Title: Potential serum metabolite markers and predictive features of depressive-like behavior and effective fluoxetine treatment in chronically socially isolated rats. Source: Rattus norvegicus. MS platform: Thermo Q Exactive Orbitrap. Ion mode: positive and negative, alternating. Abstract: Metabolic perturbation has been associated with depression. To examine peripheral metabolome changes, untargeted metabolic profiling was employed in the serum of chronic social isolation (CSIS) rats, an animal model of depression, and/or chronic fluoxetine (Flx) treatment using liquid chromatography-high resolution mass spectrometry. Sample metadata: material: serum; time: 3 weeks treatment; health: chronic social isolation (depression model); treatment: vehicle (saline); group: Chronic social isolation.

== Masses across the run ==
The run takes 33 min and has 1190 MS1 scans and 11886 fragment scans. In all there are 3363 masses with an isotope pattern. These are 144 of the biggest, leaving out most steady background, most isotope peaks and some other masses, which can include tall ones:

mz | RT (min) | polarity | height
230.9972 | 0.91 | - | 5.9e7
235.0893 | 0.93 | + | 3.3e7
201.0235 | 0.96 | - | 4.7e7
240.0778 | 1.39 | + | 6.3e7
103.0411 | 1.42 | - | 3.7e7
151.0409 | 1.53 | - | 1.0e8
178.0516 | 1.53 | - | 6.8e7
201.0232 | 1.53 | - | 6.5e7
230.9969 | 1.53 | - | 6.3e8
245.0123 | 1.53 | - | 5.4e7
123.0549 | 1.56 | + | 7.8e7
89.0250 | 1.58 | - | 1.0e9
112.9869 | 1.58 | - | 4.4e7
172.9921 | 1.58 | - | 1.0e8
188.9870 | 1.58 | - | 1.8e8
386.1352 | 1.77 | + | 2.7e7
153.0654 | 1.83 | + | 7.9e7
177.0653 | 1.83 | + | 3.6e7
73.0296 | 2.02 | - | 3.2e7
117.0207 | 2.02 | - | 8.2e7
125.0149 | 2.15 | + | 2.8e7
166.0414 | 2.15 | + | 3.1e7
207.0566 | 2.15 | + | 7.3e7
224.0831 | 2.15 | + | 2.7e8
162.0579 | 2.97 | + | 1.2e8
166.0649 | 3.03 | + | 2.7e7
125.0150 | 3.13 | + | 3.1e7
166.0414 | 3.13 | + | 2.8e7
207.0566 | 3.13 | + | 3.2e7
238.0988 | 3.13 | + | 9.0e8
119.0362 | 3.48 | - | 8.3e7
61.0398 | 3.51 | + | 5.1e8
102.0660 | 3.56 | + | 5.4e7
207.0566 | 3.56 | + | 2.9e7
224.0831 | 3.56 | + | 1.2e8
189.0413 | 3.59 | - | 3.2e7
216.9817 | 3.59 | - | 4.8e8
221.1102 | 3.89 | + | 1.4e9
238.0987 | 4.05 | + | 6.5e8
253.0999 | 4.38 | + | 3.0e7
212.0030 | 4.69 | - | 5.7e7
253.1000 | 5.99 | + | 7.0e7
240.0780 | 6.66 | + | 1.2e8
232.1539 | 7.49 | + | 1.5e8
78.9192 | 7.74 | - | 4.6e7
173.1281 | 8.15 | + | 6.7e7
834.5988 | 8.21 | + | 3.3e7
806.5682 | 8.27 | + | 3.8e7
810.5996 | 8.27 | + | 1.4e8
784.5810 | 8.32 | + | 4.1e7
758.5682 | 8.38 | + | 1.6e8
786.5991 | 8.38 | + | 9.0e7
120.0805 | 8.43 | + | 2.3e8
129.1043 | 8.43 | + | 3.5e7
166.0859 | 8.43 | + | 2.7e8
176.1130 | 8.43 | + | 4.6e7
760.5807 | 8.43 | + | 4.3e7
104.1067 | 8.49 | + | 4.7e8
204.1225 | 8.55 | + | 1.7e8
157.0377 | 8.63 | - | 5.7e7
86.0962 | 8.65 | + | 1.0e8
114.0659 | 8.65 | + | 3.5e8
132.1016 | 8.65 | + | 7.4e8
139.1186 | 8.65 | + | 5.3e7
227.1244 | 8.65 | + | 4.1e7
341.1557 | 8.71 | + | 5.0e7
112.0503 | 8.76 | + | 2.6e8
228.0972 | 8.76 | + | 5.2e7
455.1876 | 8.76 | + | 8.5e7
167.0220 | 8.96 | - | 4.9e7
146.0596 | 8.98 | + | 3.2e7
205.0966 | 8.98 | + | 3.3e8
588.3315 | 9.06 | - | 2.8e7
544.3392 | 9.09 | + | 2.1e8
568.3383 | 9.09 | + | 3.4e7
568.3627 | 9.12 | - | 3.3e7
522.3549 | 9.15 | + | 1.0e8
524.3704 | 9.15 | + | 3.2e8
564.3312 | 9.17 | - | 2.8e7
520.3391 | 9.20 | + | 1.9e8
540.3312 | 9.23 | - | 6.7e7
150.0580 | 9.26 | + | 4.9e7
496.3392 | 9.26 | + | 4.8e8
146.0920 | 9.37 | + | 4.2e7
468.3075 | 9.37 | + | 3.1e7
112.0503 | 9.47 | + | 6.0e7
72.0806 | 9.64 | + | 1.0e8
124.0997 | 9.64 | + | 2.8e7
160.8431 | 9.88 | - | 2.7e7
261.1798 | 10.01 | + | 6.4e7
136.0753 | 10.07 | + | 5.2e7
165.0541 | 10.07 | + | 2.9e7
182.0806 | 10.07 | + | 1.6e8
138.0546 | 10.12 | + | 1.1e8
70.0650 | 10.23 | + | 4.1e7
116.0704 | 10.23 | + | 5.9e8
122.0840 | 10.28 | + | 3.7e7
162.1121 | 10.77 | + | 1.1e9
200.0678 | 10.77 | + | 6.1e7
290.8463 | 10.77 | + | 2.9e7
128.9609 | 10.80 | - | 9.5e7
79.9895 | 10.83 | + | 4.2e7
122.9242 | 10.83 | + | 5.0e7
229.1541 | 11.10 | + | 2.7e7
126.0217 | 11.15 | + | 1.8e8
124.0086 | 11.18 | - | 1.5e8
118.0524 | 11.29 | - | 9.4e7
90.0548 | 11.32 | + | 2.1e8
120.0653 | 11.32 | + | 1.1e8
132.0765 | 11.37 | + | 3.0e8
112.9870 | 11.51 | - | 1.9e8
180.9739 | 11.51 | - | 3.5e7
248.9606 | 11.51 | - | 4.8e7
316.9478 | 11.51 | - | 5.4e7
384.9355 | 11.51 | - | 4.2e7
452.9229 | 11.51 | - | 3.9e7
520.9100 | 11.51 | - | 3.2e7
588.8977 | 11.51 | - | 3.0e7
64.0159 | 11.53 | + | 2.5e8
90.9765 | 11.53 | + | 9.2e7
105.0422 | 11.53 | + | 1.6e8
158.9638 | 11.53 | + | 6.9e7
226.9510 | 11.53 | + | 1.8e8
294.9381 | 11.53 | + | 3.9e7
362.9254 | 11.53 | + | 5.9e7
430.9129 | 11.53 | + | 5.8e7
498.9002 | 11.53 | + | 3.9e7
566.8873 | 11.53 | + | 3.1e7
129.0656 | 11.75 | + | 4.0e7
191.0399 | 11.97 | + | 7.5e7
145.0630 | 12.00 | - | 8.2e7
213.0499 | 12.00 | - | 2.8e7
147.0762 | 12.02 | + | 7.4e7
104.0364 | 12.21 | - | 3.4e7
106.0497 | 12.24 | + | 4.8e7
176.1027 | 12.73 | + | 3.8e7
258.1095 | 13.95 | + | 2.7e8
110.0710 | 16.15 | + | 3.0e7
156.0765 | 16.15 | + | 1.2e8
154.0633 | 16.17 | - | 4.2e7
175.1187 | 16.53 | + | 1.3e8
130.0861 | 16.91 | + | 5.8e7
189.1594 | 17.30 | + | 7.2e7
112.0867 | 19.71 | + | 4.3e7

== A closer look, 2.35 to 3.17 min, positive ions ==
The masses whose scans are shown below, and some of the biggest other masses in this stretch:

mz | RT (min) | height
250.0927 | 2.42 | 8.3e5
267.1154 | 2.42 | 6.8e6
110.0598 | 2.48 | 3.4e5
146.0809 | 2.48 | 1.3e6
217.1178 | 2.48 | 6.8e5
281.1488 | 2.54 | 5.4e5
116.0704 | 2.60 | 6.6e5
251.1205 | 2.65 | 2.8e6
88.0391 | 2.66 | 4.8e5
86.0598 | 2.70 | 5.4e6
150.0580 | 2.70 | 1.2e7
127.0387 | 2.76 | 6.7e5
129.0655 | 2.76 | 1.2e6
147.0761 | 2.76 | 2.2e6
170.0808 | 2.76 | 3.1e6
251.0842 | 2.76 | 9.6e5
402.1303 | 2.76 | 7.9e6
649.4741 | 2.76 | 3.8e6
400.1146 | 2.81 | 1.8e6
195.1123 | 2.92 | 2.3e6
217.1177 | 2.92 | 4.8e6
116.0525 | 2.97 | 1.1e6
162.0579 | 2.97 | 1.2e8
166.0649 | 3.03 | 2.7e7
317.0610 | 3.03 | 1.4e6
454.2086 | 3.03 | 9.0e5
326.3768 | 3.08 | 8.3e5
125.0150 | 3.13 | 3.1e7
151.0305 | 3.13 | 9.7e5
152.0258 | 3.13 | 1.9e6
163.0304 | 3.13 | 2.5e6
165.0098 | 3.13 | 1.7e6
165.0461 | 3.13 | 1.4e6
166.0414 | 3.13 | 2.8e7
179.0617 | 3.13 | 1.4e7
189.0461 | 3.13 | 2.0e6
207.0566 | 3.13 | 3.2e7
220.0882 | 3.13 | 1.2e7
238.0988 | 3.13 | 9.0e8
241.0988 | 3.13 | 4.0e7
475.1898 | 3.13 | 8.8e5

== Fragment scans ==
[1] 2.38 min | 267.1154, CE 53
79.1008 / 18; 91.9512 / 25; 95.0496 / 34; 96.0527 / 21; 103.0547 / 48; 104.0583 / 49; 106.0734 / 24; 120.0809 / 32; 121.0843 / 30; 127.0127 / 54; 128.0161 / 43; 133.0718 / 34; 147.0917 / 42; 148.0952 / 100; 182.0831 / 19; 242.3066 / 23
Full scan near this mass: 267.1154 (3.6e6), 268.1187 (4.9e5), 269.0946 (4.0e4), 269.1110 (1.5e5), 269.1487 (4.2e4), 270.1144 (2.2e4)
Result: Unknown.

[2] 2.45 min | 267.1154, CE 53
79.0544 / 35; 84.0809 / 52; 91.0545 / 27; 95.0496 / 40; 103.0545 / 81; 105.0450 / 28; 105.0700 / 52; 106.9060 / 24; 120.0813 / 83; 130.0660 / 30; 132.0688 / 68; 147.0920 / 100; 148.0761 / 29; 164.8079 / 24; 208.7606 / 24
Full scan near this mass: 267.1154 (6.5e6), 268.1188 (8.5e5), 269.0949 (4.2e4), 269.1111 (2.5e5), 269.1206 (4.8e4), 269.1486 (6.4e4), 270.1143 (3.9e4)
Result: Tentative composition C13H19N2O2S+.
Peaks: 148.0761 = C9H10NO+; 147.0920 = C9H11N2+; 132.0688 = C8H8N2+•; 130.0660 = C9H8N+; 120.0813 = C8H10N+; 105.0700 = C8H9+; 105.0450 = C6H5N2+; 103.0545 = C8H7+; 95.0496 = C6H7O+; 91.0545 = C7H7+; 84.0809 = C5H10N+; 79.0544 = C6H7+
Candidates for C13H18N2O2S [M+H]+, with the chance of each: COCCC(=O)SC(N)=Nc1c(C)cccc1C: 8%; COC(=O)CCSC(N)=Nc1c(C)cccc1C (in silico): 7%; other: 85%

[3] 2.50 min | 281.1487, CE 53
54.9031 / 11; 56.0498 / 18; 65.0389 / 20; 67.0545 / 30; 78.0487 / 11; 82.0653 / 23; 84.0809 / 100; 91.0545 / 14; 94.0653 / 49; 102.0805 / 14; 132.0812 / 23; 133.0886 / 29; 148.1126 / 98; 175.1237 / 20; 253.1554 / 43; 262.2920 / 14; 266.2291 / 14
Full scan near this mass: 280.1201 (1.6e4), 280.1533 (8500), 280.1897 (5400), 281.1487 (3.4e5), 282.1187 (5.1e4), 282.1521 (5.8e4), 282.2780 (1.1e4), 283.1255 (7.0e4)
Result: Precursor ion composition C14H21N2O4+; no structure assigned.
Peaks: 253.1554 = C13H21N2O3+ (loss of CO); 175.1237 = C11H15N2+; 148.1126 = C10H14N+; 132.0812 = C9H10N+; 94.0653 = C6H8N+; 91.0545 = C7H7+; 84.0809 = C5H10N+; 82.0653 = C5H8N+; 67.0545 = C5H7+; 65.0389 = C5H5+; 56.0498 = C3H6N+

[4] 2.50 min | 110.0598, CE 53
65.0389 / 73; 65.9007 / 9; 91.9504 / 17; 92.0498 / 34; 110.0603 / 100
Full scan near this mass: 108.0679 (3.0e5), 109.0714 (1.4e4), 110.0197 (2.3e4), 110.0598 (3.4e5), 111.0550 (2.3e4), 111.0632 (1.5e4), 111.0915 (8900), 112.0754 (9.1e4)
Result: Ion formula C6H8NO+; adduct and structure open. Possibly formed in the source.
Peaks: 110.0603 = precursor; 92.0498 = C6H6N+ (loss of H2O); 65.0389 = C5H5+ (loss of CH3NO)

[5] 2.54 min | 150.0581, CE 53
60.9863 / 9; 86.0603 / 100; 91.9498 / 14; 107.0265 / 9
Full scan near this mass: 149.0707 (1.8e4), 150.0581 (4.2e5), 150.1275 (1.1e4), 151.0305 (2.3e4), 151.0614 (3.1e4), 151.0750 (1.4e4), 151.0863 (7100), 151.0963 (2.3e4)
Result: Ion formula C5H12NO2S+; adduct and structure open.
Peaks: 86.0603 = C4H8NO+ (loss of CH4OS)

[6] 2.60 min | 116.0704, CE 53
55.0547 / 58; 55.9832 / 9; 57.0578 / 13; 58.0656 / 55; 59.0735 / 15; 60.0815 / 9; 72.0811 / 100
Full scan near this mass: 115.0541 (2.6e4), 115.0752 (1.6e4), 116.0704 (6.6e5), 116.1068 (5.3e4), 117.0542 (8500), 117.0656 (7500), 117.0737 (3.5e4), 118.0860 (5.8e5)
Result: Ion formula C5H10NO2+; adduct and structure open.
Peaks: 72.0811 = C4H10N+ (loss of CO2); 60.0815 = C3H10N+ (loss of C2O2); 58.0656 = C3H8N+ (loss of C2H2O2); 55.0547 = C4H7+ (loss of CH3NO2)

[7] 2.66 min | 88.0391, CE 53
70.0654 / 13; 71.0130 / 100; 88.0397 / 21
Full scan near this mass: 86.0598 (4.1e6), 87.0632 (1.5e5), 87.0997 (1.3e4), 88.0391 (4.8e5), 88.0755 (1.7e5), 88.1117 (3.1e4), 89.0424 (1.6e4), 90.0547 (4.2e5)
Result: Ion formula C3H6NO2+; adduct and structure open.
Peaks: 88.0397 = precursor; 71.0130 = C3H3O2+ (loss of NH3)

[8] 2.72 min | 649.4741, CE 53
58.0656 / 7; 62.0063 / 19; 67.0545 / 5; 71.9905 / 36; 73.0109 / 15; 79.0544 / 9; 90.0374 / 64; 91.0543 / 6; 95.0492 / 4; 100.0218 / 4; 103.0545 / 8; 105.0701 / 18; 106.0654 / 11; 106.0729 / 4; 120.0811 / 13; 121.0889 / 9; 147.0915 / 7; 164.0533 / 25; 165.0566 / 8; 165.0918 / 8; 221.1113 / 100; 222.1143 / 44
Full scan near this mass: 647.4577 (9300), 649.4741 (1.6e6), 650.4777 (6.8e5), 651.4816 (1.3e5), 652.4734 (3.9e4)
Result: No annotation.

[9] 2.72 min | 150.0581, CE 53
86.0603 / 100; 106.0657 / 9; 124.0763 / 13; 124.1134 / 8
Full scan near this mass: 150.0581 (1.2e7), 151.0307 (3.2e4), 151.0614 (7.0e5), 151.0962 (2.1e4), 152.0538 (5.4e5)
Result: Likely formula C5H11NO2S ([M+H]+, ion C5H12NO2S+).
Peaks: 86.0603 = C4H8NO+ (loss of CH4OS)

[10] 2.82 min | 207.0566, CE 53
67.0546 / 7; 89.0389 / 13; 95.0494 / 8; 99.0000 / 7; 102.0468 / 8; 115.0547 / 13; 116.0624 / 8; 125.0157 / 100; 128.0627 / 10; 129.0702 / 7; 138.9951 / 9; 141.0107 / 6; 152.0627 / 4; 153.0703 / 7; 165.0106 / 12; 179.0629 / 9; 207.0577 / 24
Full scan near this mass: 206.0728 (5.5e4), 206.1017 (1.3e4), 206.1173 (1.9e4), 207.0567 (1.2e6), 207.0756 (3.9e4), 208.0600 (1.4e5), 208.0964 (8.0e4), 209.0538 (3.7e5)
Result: Ion formula C12H12ClO+; adduct and structure open.
Peaks: 207.0577 = precursor; 179.0629 = C11H12Cl+ (loss of CO); 165.0106 = C9H6ClO+ (loss of C3H6); 153.0703 = C12H9+; 141.0107 = C7H6ClO+ (loss of C5H6); 138.9951 = C7H4ClO+ (loss of C5H8); 129.0702 = C10H9+ (loss of C2H3ClO); 128.0627 = C10H8+•; 125.0157 = C7H6Cl+ (loss of C5H6O); 115.0547 = C9H7+ (loss of C3H5ClO); 99.0000 = C5H4Cl+; 95.0494 = C6H7O+; 89.0389 = C7H5+; 67.0546 = C5H7+
Candidates for C12H13ClO2 [M+H-H2O]+, with the chance of each: 2-(2-chlorophenyl)-2-hydroxycyclohexan-1-one, O=C1CCCCC1(O)c1ccccc1Cl: 15%; other: 85%

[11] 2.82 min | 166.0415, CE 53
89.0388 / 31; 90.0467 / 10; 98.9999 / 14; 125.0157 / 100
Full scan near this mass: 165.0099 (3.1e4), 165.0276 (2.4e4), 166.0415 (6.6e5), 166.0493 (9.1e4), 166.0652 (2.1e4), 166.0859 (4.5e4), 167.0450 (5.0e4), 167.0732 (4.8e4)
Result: Ion formula C9H9ClN+; adduct and structure open.
Peaks: 125.0157 = C7H6Cl+ (loss of C2H3N); 98.9999 = C5H4Cl+ (loss of C4H5N); 90.0467 = C7H6+•; 89.0388 = C7H5+ (loss of C2H4ClN)

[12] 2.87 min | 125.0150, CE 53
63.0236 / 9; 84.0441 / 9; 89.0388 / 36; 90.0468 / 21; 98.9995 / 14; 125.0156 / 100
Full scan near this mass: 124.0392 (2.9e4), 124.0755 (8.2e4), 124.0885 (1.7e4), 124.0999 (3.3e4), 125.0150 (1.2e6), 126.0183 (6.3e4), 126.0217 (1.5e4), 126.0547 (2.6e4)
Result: Elutes with scan 10, whose fragments include this mass, so it may be a piece broken off in the ion source. Going by this scan only: Ion formula C7H6Cl+; adduct and structure open.
Peaks: 125.0156 = precursor; 98.9995 = C5H4Cl+ (loss of C2H2); 90.0468 = C7H6+•; 89.0388 = C7H5+ (loss of HCl); 63.0236 = C5H3+ (loss of C2H3Cl)

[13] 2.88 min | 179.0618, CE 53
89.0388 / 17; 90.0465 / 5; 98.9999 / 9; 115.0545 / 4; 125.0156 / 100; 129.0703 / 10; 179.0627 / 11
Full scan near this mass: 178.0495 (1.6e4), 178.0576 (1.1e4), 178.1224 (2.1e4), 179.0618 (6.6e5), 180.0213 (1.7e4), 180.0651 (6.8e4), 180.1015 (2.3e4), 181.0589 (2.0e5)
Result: Ion formula C11H12Cl+; adduct and structure open. Class: Benzene and substituted derivatives.
Peaks: 179.0627 = precursor; 129.0703 = C10H9+ (loss of CH3Cl); 125.0156 = C7H6Cl+ (loss of C4H6); 115.0545 = C9H7+ (loss of C2H5Cl); 98.9999 = C5H4Cl+ (loss of C6H8); 89.0388 = C7H5+ (loss of C4H7Cl)

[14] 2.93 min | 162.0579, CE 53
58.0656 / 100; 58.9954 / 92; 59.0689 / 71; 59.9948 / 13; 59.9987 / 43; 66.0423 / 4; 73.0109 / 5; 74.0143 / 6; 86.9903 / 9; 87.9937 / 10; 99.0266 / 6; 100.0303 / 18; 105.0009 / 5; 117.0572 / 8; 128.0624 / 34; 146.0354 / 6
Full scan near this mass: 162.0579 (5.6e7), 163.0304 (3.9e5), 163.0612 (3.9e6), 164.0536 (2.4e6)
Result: Likely formula C6H11NO2S ([M+H]+, ion C6H12NO2S+). Class: Carboxylic acids and derivatives.
Peaks: 105.0009 = C3H5O2S+ (loss of C3H7N); 99.0266 = C5H7S+ (loss of CH5NO2); 86.9903 = C3H3OS+ (loss of C3H9NO); 73.0109 = C3H5S+ (loss of C3H7NO2); 58.9954 = C2H3S+; 58.0656 = C3H8N+
Candidates for C6H11NO2S [M+H]+, with the chance of each: CC1(C)NC(C(=O)O)CS1: 14%; 2-ethyl-1,3-thiazolidine-4-carboxylic acid, CCC1NC(C(=O)O)CS1: 11%; other: 75%

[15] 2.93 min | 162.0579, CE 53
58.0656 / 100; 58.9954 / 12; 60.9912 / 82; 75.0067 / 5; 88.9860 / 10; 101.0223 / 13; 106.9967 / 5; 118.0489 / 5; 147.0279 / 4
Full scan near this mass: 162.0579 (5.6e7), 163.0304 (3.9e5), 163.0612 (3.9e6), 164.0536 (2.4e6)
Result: Likely formula C6H11NO2S ([M+H]+, ion C6H12NO2S+). Class: Carboxylic acids and derivatives.
Peaks: 58.9954 = C2H3S+; 58.0656 = C3H8N+
Candidates for C6H11NO2S [M+H]+, with the chance of each: CC1(C)NC(C(=O)O)CS1: 33%; 2-ethyl-1,3-thiazolidine-4-carboxylic acid, CCC1NC(C(=O)O)CS1: 13%; other: 54%

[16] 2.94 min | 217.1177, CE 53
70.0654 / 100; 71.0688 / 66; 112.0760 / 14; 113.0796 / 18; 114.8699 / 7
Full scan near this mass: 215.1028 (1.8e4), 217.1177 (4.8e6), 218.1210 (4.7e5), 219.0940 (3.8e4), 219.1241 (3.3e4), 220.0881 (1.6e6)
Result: Likely formula C9H16N2O4 ([M+H]+, ion C9H17N2O4+).
Peaks: 112.0760 = C6H10NO+; 70.0654 = C4H8N+
Candidates for C9H16N2O4 [M+H]+, with the chance of each: 2,5-Bis(acetylamino)pentanoic acid, CC(=O)NCCCC(NC(C)=O)C(=O)O: 34%; other: 66%

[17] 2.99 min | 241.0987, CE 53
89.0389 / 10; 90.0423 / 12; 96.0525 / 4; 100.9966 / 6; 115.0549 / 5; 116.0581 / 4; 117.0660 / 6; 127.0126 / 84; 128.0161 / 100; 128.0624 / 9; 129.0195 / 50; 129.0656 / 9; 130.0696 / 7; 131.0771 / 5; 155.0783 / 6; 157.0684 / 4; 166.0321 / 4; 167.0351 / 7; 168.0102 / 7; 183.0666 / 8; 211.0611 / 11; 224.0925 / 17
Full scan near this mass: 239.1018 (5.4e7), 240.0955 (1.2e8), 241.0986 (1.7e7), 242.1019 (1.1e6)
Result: Likely iron adduct ion: FeC10H21N2O+. This scan alone may not settle the call.

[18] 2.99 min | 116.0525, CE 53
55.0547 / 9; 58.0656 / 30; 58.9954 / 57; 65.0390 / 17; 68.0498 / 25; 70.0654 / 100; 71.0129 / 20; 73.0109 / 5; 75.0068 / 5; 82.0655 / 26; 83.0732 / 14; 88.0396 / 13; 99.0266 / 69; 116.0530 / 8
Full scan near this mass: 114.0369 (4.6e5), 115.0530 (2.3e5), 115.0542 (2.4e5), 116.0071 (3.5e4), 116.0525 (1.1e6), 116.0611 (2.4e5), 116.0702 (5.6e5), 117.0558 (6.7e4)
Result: Ion formula C5H10NS+; adduct and structure open.
Peaks: 116.0530 = precursor; 99.0266 = C5H7S+ (loss of NH3); 82.0655 = C5H8N+ (loss of H2S); 73.0109 = C3H5S+ (loss of C2H5N); 70.0654 = C4H8N+ (loss of CH2S); 68.0498 = C4H6N+ (loss of CH4S); 65.0390 = C5H5+; 58.9954 = C2H3S+ (loss of C3H7N); 58.0656 = C3H8N+ (loss of C2H2S); 55.0547 = C4H7+ (loss of CH3NS)

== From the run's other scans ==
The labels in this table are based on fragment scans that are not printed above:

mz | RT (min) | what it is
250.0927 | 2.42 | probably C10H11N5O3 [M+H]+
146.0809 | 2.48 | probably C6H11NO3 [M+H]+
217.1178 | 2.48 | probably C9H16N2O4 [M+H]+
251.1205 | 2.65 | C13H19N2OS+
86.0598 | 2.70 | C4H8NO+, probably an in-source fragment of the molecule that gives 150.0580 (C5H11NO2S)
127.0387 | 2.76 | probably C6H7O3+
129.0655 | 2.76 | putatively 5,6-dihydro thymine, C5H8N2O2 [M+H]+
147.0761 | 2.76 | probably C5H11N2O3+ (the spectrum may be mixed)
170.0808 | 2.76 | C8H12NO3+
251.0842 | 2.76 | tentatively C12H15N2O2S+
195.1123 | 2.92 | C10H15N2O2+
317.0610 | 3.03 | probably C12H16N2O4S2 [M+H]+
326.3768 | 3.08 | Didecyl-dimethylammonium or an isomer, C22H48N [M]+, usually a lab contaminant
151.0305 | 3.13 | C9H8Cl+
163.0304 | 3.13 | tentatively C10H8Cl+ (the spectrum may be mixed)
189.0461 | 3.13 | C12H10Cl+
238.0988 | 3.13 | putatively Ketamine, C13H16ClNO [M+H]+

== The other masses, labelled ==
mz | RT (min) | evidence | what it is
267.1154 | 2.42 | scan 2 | tentatively C13H19N2O2S+
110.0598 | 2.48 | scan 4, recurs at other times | C6H8NO+ (perhaps background, or a peak's tail)
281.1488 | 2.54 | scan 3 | C14H21N2O4+
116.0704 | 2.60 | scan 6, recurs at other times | C5H10NO2+ (perhaps background, or a peak's tail)
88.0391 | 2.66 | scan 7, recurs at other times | C3H6NO2+ (perhaps background, or a peak's tail)
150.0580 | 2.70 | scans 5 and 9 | probably C5H11NO2S [M+H]+
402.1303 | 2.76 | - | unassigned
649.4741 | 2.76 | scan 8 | unassigned
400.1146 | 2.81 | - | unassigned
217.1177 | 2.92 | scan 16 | probably C9H16N2O4 [M+H]+
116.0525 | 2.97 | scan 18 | C5H10NS+
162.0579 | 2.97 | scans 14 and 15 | probably C6H11NO2S [M+H]+
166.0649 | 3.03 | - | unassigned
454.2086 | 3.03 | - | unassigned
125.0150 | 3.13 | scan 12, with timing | C7H6Cl+, probably an in-source fragment of the molecule that gives 207.0566 (C12H12ClO+)
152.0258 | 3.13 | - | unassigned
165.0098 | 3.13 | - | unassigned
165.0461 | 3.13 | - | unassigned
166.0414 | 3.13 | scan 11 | C9H9ClN+
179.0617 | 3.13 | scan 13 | C11H12Cl+
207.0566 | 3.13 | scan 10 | C12H12ClO+
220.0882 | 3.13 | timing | probably [M+H-H2O]+ of the molecule that gives 238.0988 (putatively Ketamine)
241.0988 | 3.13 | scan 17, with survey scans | probably an isotope peak of 238.0988
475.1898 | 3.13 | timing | probably [2M+H]+ of the molecule that gives 238.0988 (putatively Ketamine)

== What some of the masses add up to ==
- At 2.70 min, 2 masses probably come from one molecule, C5H11NO2S: 150.0580 [M+H]+ and 86.0598 fragment.
- At 3.13 min, 3 masses probably come from one molecule, putatively Ketamine (C13H16ClNO): 238.0988 [M+H]+, 220.0882 [M+H-H2O]+ and 475.1898 [2M+H]+.